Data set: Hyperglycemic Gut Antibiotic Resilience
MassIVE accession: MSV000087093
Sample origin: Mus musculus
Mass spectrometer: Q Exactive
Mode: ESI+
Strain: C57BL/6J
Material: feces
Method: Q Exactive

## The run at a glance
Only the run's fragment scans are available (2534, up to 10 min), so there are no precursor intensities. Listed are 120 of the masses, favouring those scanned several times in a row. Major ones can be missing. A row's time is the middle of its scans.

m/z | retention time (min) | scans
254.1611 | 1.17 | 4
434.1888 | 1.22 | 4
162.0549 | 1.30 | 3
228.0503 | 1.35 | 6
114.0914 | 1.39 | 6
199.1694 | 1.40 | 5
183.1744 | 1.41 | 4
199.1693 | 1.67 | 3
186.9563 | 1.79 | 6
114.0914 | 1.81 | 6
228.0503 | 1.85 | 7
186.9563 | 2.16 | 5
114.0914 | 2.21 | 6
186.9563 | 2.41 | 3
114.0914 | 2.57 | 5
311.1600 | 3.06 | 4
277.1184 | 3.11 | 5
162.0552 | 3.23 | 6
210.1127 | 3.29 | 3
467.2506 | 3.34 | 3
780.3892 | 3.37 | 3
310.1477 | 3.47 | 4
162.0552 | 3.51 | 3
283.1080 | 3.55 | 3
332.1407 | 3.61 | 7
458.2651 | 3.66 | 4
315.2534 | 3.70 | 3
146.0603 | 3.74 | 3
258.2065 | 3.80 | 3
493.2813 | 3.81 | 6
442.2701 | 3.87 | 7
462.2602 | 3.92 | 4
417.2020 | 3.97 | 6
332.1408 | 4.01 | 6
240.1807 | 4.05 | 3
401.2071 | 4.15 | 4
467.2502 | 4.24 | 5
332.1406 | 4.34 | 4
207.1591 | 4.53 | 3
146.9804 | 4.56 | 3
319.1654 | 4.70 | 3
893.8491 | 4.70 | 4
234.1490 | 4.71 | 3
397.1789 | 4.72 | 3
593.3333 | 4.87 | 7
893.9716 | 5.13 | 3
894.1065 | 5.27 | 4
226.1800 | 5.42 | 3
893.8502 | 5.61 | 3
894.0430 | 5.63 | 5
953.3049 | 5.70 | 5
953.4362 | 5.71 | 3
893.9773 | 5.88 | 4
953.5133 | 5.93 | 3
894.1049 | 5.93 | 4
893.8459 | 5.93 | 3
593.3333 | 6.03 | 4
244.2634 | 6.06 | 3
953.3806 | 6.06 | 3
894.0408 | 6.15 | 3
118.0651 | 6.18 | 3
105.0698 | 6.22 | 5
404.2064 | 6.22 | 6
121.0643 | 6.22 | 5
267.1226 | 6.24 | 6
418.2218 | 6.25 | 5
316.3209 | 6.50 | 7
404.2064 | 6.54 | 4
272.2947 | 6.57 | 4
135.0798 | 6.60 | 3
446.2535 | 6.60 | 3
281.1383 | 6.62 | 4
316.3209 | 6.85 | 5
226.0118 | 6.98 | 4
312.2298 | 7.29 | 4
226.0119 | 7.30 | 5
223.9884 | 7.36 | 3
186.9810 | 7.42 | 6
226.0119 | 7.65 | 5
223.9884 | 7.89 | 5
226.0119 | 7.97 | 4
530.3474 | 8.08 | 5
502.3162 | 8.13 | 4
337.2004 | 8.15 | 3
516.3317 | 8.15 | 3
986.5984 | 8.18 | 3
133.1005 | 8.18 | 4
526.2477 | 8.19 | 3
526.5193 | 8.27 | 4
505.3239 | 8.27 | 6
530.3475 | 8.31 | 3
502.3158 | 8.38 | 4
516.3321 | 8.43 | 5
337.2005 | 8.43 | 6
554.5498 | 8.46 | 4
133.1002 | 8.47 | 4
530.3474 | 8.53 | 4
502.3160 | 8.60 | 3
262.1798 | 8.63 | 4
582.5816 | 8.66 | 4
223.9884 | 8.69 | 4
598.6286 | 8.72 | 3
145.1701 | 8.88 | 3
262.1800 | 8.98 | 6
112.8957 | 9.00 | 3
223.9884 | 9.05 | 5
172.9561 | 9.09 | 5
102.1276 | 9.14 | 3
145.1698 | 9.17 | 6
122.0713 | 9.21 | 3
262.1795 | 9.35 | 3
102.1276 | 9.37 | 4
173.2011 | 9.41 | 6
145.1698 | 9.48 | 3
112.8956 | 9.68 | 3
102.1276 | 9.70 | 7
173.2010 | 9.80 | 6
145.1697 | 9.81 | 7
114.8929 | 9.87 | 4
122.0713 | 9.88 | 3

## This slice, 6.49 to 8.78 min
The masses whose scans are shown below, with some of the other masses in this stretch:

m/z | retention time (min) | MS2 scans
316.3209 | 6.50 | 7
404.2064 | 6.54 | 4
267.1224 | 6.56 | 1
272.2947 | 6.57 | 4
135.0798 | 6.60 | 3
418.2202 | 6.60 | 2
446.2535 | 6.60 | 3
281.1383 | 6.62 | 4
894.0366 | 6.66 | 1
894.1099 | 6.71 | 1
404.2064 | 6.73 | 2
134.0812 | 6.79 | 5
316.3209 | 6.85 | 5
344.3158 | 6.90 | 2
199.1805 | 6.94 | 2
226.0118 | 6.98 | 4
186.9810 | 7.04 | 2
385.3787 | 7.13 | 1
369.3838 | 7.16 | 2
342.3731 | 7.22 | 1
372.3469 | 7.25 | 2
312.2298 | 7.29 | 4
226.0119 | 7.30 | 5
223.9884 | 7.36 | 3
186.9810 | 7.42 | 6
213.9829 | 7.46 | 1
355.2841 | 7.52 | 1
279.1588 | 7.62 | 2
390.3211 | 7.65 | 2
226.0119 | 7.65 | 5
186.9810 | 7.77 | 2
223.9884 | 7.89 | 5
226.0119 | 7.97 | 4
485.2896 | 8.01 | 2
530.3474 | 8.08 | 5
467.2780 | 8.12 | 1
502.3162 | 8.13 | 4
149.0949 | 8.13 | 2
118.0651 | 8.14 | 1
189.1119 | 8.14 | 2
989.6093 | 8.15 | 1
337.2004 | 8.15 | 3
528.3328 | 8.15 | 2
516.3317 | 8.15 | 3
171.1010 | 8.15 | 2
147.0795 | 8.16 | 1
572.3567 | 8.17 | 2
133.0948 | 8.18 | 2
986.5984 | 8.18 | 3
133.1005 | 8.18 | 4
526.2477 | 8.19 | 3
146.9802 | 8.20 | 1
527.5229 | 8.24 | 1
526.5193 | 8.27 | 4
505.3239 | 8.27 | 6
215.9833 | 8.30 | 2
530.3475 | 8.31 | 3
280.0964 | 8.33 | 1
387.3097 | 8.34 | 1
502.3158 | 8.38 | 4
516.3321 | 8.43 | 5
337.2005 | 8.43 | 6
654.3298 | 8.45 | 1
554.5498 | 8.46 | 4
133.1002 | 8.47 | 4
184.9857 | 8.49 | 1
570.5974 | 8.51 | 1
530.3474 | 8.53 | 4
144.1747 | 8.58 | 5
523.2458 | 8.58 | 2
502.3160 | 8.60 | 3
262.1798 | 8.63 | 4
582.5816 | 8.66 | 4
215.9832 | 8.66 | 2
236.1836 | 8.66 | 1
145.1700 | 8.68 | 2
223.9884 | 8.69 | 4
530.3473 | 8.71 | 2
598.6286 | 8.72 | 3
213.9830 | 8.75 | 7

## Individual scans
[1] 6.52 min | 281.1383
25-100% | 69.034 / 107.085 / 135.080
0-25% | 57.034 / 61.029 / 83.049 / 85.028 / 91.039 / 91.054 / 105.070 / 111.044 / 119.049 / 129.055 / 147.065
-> The ion is C15H21O5+. Confidence 1.00.
Peaks: 57.034 C3H5O+; 61.029 C2H5O2+; 69.034 C4H5O+; 83.049 C5H7O+; 85.028 C4H5O2+; 91.039 C3H7O3+; 91.054 C7H7+; 105.070 C8H9+; 107.085 C8H11+; 111.044 C6H7O2+; 119.049 C8H7O+; 129.055 C6H9O3+; 135.080 C9H11O+; 147.065 C6H11O4+
Possible structures for C15H22O6 [M+H-H2O]+ (probability): Cc1ccc(C2OC(CO)C(O)C(C(O)CO)O2)cc1C: 0.27; Cc1ccc(C2OCC(O)C(C(O)C(O)CO)O2)cc1C: 0.09; Cc1ccc(C2OCC(O)C(C(O)C(O)CO)O2)c(C)c1: 0.07; none of these: 0.57

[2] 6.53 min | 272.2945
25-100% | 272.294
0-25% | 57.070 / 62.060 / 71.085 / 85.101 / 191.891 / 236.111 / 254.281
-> Likely formula C17H37NO ([M+H]+, ion C17H38NO+). Confidence 0.99.
Peaks: 57.070 C4H9+; 62.060 C2H8NO+; 71.085 C5H11+; 85.101 C6H13+; 272.294 precursor
Possible structures for C17H37NO [M+H]+ (probability): CCCCCCCCCCCCCC(C)NCCO (in silico): 0.12; 2-pentadecoxyethanamine, CCCCCCCCCCCCCCCOCCN: 0.10; none of these: 0.78

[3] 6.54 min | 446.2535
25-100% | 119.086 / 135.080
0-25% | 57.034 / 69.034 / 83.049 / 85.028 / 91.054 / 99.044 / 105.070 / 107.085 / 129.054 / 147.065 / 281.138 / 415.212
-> Likely formula C25H32O6 ([M+NH4]+, ion C25H36NO6+). Confidence 0.90.
Peaks: 69.034 C4H5O+; 83.049 C5H7O+; 107.085 C8H11+; 119.086 C9H11+; 135.080 C9H11O+; 415.212 C24H31O6+ (loss of CH5N)
Possible structures for C25H32O6 [M+NH4]+ (probability): Cc1ccc(C2OC(C(O)CO)C3OC(c4ccc(C)c(C)c4)OC(C)C3O2)cc1C: 0.13; Cc1ccc(C2OC3COC(c4ccc(C(C)C)cc4)OC3C(C(O)CO)O2)cc1C: 0.09; Cc1ccc(C2OCC3OC(c4ccc(C(C)C)cc4)OC(C(O)CO)C3O2)cc1C: 0.05; none of these: 0.73

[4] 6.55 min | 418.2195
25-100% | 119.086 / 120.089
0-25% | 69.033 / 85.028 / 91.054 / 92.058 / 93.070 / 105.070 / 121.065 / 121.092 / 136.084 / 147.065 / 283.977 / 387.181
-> C22H29N5NaO2+ fits the precursor's mass; [M+Na]+ of C22H29N5O2. Structure not assigned.
Peaks: 69.033 C4H5O+; 91.054 C7H7+; 105.070 C8H9+; 119.086 C9H11+; 121.065 C8H9O+

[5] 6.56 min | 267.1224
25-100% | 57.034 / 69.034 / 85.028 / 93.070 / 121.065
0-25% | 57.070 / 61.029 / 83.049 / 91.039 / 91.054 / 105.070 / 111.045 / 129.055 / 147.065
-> The ion is C14H19O5+. Confidence 1.00.
Peaks: 57.034 C3H5O+; 57.070 C4H9+; 61.029 C2H5O2+; 69.034 C4H5O+; 83.049 C5H7O+; 85.028 C4H5O2+; 91.039 C3H7O3+; 91.054 C7H7+; 93.070 C7H9+; 105.070 C8H9+; 111.045 C6H7O2+; 121.065 C8H9O+; 129.055 C6H9O3+; 147.065 C6H11O4+
Possible structures for C14H20O6 [M+H-H2O]+ (probability): Cc1ccc(C2OC(CO)C(O)C(C(O)CO)O2)cc1: 0.06; Cc1ccc(C2OCC(O)C(C(O)C(O)CO)O2)cc1: 0.06; none of these: 0.88

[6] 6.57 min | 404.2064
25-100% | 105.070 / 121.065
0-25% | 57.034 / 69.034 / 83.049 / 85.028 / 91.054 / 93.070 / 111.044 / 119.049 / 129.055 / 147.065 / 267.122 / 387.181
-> Likely formula C22H26O6 ([M+NH4]+, ion C22H30NO6+). Confidence 0.98.
Peaks: 69.034 C4H5O+; 83.049 C5H7O+; 93.070 C7H9+; 105.070 C8H9+; 121.065 C8H9O+; 129.055 C6H9O3+; 147.065 C6H11O4+
Possible structures for C22H26O6 [M+NH4]+ (probability): Cc1ccc(C2OC3COC(c4ccc(C)cc4)OC3C(C(O)CO)O2)cc1: 0.47; Cc1ccc(C2OCC(C(O)C(O)C3COC(c4ccc(C)cc4)O3)O2)cc1: 0.09; Cc1ccccc1C1OC2COC(c3ccccc3C)OC2C(C(O)CO)O1: 0.04; Cc1ccc(C2OCC(C3OC(c4ccc(C)cc4)OC3C(O)CO)O2)cc1: 0.03; none of these: 0.37

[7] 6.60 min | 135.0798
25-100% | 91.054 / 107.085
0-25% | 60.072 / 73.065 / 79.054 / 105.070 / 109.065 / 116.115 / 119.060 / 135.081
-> The ion is C9H11O+. Confidence 1.00. Class: Benzene and substituted derivatives.
Peaks: 79.054 C6H7+ (loss of C3H4O); 91.054 C7H7+ (loss of C2H4O); 105.070 C8H9+ (loss of CH2O); 107.085 C8H11+ (loss of CO); 109.065 C7H9O+ (loss of C2H2); 135.081 precursor

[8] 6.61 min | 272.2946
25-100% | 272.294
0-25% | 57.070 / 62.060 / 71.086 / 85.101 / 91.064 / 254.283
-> Likely formula C17H37NO ([M+H]+, ion C17H38NO+). Confidence 0.98.
Peaks: 57.070 C4H9+; 62.060 C2H8NO+; 71.086 C5H11+; 85.101 C6H13+; 254.283 C17H36N+ (loss of H2O); 272.294 precursor
Possible structures for C17H37NO [M+H]+ (probability): CCCCCCCCCCCCCC(C)NCCO (in silico): 0.12; 2-pentadecoxyethanamine, CCCCCCCCCCCCCCCOCCN: 0.10; none of these: 0.78

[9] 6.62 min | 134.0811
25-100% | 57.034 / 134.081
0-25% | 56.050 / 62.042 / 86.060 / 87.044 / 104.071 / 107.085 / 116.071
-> Likely formula C5H11NO3 ([M+H]+, ion C5H12NO3+). Confidence 0.93.
Peaks: 56.050 C3H6N+ (loss of C2H6O3); 57.034 C3H5O+ (loss of C2H7NO2); 86.060 C4H8NO+ (loss of CH4O2); 87.044 C4H7O2+ (loss of CH5NO); 104.071 C4H10NO2+ (loss of CH2O); 116.071 C5H10NO2+ (loss of H2O); 134.081 precursor
Possible structures for C5H11NO3 [M+H]+ (probability): [4-(hydroxymethyl)-1,3-oxazolidin-4-yl]methanol, OCC1(CO)COCN1: 0.30; 6-amino-1,3-dioxepan-5-ol, NC1COCOCC1O: 0.05; none of these: 0.65

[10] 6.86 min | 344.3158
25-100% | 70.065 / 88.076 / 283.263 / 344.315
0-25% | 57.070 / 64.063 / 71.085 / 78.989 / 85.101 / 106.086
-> [M+H]+ of C20H41NO3; a weak lead is N,N-bis(2-hydroxyethyl)hexadecanamide, CCCCCCCCCCCCCCCC(=O)N(CCO)CCO or something close to it. Confidence 0.65. Class: Fatty Acyls.
Peaks: 57.070 C4H9+; 70.065 C4H8N+; 71.085 C5H11+; 88.076 C4H10NO+; 106.086 C4H12NO2+; 283.263 C18H35O2+ (loss of C2H7NO); 344.315 precursor

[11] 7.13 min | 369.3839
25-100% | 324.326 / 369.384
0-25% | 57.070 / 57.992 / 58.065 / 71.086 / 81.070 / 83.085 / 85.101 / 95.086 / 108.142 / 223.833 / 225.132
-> [M+H]+ of C23H48N2O; probably Stearamidopropyl dimethylamine, CCCCCCCCCCCCCCCCCC(=O)NCCCN(C)C or a near isomer. Confidence 0.71. Class: Fatty Acyls.
Peaks: 57.070 C4H9+; 58.065 C3H8N+; 71.086 C5H11+; 81.070 C6H9+; 83.085 C6H11+; 85.101 C6H13+; 95.086 C7H11+; 324.326 C21H42NO+ (loss of C2H7N); 369.384 precursor

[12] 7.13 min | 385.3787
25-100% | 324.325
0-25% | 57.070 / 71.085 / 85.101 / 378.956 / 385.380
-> Likely formula C23H48N2O2 ([M+H]+, ion C23H49N2O2+). Confidence 0.85.
Peaks: 57.070 C4H9+; 71.085 C5H11+; 324.325 C21H42NO+ (loss of C2H7NO); 385.380 precursor
Possible structures for C23H48N2O2 [M+H]+ (probability): N,N-dimethyl-3-(octadecanoylamino)propan-1-amine oxide, CCCCCCCCCCCCCCCCCC(=O)NCCC[N+](C)(C)[O-]: 0.20; none of these: 0.80

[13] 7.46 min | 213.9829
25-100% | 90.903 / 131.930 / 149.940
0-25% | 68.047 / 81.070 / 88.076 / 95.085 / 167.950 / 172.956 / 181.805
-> Likely inorganic or metal-containing ion. Confidence 0.80.

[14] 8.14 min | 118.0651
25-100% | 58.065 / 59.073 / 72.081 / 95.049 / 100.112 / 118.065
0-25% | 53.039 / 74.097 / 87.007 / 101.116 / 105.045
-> The ion is C8H8N+.

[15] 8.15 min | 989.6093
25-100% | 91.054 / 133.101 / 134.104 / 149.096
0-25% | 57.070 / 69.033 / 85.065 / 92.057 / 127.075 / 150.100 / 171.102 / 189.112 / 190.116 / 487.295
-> [2M+H]+ of C24H47O8P; a weak lead is CCCCCCCCC=CCCCCCCCC(=O)OCCCOP(=O)(O)OCC(O)CO or something close to it. Confidence 0.51. Class: Glycerophospholipids. Another ion of the same compound would help confirm this.
Peaks: 57.070 C4H9+; 69.033 C4H5O+; 85.065 C5H9O+; 91.054 C7H7+; 127.075 C7H11O2+; 133.101 C10H13+; 149.096 C10H13O+; 171.102 C9H15O3+; 189.112 C9H17O4+

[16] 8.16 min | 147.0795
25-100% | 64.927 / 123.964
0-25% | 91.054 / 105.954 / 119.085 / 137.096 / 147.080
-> Likely inorganic or metal-containing ion. Confidence 0.80.

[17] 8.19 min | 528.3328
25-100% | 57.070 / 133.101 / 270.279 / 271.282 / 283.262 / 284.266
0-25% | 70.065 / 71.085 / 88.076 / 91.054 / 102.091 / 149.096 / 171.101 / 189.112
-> Low-mass fragments fit 149.096 C10H13O+, 133.101 C10H13+, 102.091 C5H12NO+, 91.054 C7H7+, 88.076 C4H10NO+, 71.085 C5H11+, 70.065 C4H8N+, 57.070 C4H9+. No formula scored well. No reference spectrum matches.

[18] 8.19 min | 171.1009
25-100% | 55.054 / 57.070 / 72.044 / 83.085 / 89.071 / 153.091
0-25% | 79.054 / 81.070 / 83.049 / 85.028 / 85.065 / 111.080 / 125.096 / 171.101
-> Likely formula C9H14O3 ([M+H]+, ion C9H15O3+). Confidence 0.79.
Peaks: 55.054 C4H7+; 57.070 C4H9+; 79.054 C6H7+ (loss of C3H8O3); 81.070 C6H9+ (loss of C3H6O3); 83.049 C5H7O+ (loss of C4H8O2); 83.085 C6H11+ (loss of C3H4O3); 85.028 C4H5O2+ (loss of C5H10O); 85.065 C5H9O+ (loss of C4H6O2); 111.080 C7H11O+ (loss of C2H4O2); 125.096 C8H13O+ (loss of CH2O2); 153.091 C9H13O2+ (loss of H2O); 171.101 precursor

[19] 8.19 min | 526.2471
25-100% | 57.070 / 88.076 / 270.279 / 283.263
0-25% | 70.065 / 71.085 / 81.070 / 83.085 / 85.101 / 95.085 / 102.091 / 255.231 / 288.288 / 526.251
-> Low-mass fragments fit 102.091 C5H12NO+, 95.085 C7H11+, 88.076 C4H10NO+, 85.101 C6H13+, 71.085 C5H11+, 70.065 C4H8N+, 57.070 C4H9+. Tentative formulas, best first: C26H40NO8S+, score 0.43; C22H40NO13+, score 0.19. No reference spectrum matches.

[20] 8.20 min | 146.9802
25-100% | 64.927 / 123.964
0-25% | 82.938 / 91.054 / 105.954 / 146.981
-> Likely inorganic or metal-containing ion. Confidence 0.80.

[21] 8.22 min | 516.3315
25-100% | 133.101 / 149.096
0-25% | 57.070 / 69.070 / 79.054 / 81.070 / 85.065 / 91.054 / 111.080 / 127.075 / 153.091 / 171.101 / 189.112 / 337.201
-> Likely formula C30H42O6 ([M+NH4]+, ion C30H46NO6+). Confidence 0.75.
Peaks: 57.070 C4H9+; 69.070 C5H9+; 79.054 C6H7+; 81.070 C6H9+; 85.065 C5H9O+; 91.054 C7H7+; 111.080 C7H11O+; 127.075 C7H11O2+; 133.101 C10H13+; 149.096 C10H13O+; 153.091 C9H13O2+; 171.101 C9H15O3+; 189.112 C9H17O4+; 337.201 C19H29O5+

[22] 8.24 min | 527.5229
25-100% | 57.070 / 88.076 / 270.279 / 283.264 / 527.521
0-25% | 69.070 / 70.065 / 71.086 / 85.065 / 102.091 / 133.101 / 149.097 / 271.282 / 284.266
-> The ion is C33H68NO3+. What was isolated is the M+1 isotope of that ion. Confidence 0.94.

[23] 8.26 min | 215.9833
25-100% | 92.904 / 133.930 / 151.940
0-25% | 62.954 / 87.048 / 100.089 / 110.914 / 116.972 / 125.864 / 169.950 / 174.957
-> Likely inorganic or metal-containing ion. Confidence 0.80.

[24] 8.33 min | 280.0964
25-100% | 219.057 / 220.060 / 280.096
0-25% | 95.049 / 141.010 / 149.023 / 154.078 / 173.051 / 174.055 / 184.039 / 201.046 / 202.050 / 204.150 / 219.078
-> Likely calcium adduct ion: CaC11H18N3O3+. Confidence 0.67.

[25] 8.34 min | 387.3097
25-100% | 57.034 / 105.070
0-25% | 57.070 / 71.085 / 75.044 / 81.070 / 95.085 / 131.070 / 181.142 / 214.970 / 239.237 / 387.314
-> Tentative formulas, best first: C22H43O5+, score 0.72. Top candidate: [M+H]+ of C22H42O5. If C22H43O5+: assigned ions: 239.237 C16H31O+, 131.070 C6H11O3+, 105.070 C8H9+, 95.085 C7H11+, 81.070 C6H9+, 75.044 C3H7O2+, 71.085 C5H11+, 57.070 C4H9+, 57.034 C3H5O+. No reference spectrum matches.

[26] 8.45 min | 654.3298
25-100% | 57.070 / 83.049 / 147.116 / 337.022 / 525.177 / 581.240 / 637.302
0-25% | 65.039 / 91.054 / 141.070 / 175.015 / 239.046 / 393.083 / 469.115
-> [M+NH4]+ of C33H50O8P2; best candidate, uncertain: CC(C)(C)c1ccc(OP2(=O)OCC3(CO2)COP(=O)(Oc2ccc(C(C)(C)C)cc2C(C)(C)C)OC3)c(C(C)(C)C)c1. Confidence 0.51.
Peaks: 57.070 C4H9+; 65.039 C5H5+; 83.049 C5H7O+; 91.054 C7H7+; 141.070 C11H9+; 147.116 C11H15+; 175.015 C6H8O4P+; 239.046 C11H12O4P+; 337.022 C11H15O8P2+; 469.115 C21H27O8P2+; 581.240 C29H43O8P2+ (loss of C4H11N); 637.302 C33H51O8P2+ (loss of NH3)
Possible structures for C33H50O8P2 [M+NH4]+ (probability): CC(C)(C)c1ccc(OP2(=O)OCC3(CO2)COP(=O)(Oc2ccc(C(C)(C)C)cc2C(C)(C)C)OC3)c(C(C)(C)C)c1: 0.51; none of these: 0.49

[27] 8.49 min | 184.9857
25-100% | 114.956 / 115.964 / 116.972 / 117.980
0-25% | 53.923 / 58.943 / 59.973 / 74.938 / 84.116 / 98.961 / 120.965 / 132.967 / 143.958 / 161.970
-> Likely inorganic or metal-containing ion. Confidence 0.80.

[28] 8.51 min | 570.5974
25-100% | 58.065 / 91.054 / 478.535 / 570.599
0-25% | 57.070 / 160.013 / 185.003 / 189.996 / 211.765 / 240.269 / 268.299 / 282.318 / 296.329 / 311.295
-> [M]+ of C40H76N; a weak lead is benzyl-hentriacontyl-dimethylazanium, CCCCCCCCCCCCCCCCCCCCCCCCCCCCCCC[N+](C)(C)Cc1ccccc1 or something close to it. Confidence 0.52. Class: Benzene and substituted derivatives.
Peaks: 57.070 C4H9+; 58.065 C3H8N+; 91.054 C7H7+; 240.269 C16H34N+; 268.299 C18H38N+; 296.329 C20H42N+; 478.535 C33H68N+ (loss of C7H8); 570.599 precursor

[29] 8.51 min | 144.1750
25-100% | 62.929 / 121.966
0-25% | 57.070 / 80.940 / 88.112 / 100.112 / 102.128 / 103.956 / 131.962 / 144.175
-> Best ion formula, uncertain: C9H22N+. Much of the strong signal is not assigned to this ion.

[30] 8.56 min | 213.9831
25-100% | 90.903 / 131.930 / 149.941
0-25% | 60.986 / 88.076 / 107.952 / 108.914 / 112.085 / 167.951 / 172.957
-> Likely inorganic or metal-containing ion. Confidence 0.80.

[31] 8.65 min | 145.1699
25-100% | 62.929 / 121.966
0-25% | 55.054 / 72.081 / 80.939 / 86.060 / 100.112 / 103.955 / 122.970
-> Likely formula C8H20N2 ([M+H]+, ion C8H21N2+). Much of the strong signal is not assigned to this ion.

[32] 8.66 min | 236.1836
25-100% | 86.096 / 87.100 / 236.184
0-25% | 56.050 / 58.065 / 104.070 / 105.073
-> Low-mass fragments fit 104.070 C4H10NO2+, 86.096 C5H12N+. No formula scored well. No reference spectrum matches.

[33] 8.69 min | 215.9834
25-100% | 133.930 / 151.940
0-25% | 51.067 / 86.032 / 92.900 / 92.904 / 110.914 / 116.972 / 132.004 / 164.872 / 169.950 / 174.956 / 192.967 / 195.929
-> Likely inorganic or metal-containing ion. Confidence 0.80.

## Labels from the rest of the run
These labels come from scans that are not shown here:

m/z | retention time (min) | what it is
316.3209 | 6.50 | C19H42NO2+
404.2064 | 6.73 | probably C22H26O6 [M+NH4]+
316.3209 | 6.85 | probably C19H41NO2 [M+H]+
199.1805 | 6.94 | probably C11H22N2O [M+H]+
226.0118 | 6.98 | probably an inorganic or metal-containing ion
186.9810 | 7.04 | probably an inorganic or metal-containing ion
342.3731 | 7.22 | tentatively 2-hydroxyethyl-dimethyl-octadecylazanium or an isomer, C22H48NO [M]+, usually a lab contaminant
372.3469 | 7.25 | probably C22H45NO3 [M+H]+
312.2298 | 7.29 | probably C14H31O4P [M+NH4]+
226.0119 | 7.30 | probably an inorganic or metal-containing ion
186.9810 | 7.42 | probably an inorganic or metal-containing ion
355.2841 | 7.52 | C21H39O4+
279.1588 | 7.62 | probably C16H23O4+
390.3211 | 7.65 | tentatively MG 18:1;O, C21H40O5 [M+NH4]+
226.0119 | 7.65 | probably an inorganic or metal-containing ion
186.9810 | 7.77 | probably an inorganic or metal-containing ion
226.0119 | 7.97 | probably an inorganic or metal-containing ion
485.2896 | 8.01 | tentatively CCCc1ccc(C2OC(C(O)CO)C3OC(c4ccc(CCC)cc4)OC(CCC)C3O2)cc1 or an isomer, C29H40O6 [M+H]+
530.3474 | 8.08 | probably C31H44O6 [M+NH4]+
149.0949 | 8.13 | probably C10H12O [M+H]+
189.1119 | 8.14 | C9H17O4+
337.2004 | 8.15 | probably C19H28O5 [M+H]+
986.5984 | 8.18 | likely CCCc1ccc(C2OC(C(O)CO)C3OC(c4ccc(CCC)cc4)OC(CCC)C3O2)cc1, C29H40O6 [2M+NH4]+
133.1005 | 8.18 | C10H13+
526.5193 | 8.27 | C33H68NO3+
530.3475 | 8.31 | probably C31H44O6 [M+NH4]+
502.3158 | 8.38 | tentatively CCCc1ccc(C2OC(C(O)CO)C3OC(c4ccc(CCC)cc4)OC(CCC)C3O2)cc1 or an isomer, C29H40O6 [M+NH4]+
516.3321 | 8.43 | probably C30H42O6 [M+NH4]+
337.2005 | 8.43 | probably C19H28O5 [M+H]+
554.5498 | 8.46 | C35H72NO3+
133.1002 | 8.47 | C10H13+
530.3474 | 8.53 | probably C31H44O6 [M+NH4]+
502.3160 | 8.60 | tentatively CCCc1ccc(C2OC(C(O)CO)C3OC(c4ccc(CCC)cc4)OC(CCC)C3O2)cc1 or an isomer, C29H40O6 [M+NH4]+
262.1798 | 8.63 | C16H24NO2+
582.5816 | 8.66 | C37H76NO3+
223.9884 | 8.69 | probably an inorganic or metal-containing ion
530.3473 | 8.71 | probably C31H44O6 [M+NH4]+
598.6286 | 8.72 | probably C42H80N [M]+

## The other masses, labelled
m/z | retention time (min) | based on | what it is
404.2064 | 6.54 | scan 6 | probably C22H26O6 [M+NH4]+
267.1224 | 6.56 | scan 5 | C14H19O5+
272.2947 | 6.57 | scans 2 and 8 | probably C17H37NO [M+H]+
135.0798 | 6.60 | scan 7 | C9H11O+
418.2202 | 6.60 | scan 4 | probably C22H29N5O2 [M+Na]+
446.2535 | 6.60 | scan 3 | probably C25H32O6 [M+NH4]+
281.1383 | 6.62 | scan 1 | C15H21O5+
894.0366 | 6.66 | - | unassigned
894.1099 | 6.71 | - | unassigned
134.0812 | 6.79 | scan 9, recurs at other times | probably C5H11NO3 [M+H]+ (perhaps background, or a peak's tail)
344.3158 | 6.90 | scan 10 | tentatively N,N-bis(2-hydroxyethyl)hexadecanamide or an isomer, C20H41NO3 [M+H]+, usually a lab contaminant
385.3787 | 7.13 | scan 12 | probably C23H48N2O2 [M+H]+
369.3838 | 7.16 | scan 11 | likely Stearamidopropyl dimethylamine or an isomer, C23H48N2O [M+H]+, usually a lab contaminant
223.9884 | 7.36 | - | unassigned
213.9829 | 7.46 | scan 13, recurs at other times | probably an inorganic or metal-containing ion (perhaps background, or a peak's tail)
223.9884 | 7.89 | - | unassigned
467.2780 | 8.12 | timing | probably [M+H-H2O]+ of the molecule that gives 986.5984 (C29H40O6)
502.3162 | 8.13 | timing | probably [M+NH4]+ of the molecule that gives 986.5984 (C29H40O6)
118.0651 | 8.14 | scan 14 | probably C8H8N+
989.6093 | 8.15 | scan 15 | tentatively CCCCCCCCC=CCCCCCCCC(=O)OCCCOP(=O)(O)OCC(O)CO or an isomer, C24H47O8P [2M+H]+
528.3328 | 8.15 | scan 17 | unassigned
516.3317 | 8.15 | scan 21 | probably C30H42O6 [M+NH4]+
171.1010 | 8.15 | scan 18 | probably C9H14O3 [M+H]+
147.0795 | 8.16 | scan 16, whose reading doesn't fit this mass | unassigned
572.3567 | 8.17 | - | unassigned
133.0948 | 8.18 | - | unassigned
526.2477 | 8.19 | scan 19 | unassigned
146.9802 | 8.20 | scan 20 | probably an inorganic or metal-containing ion
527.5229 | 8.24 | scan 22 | perhaps an isotope peak of C33H68NO3+
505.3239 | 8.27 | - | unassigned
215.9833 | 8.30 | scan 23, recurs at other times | probably an inorganic or metal-containing ion (perhaps background, or a peak's tail)
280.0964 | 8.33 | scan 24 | probably a calcium adduct ion
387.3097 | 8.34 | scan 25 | unassigned
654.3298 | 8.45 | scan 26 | tentatively CC(C)(C)c1ccc(OP2(=O)OCC3(CO2)COP(=O)(Oc2ccc(C(C)(C)C)cc2C(C)(C)C)OC3)c(C(C)(C)C)c1, C33H50O8P2 [M+NH4]+, usually a lab contaminant
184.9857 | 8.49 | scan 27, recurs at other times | probably an inorganic or metal-containing ion (perhaps background, or a peak's tail)
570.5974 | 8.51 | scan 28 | tentatively benzyl-hentriacontyl-dimethylazanium or an isomer, C40H76N [M]+
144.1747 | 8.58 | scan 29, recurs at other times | tentatively C9H22N+ (the spectrum may be mixed) (perhaps background, or a peak's tail)
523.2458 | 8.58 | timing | probably [M+K]+ of the molecule that gives 502.3160 (C29H40O6)
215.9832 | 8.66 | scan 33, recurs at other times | probably an inorganic or metal-containing ion (perhaps background, or a peak's tail)
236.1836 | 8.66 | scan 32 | unassigned
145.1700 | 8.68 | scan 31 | probably C8H20N2 [M+H]+ (the spectrum may be mixed)
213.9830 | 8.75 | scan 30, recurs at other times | probably an inorganic or metal-containing ion (perhaps background, or a peak's tail)

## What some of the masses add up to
- At 8.18 min, 3 masses probably come from one molecule, likely CCCc1ccc(C2OC(C(O)CO)C3OC(c4ccc(CCC)cc4)OC(CCC)C3O2)cc1 (C29H40O6): 986.5984 [2M+NH4]+, 502.3162 [M+NH4]+ and 467.2780 [M+H-H2O]+.
- At 8.60 min, 2 masses probably come from one molecule, tentatively CCCc1ccc(C2OC(C(O)CO)C3OC(c4ccc(CCC)cc4)OC(CCC)C3O2)cc1 or an isomer (C29H40O6): 502.3160 [M+NH4]+ and 523.2458 [M+K]+.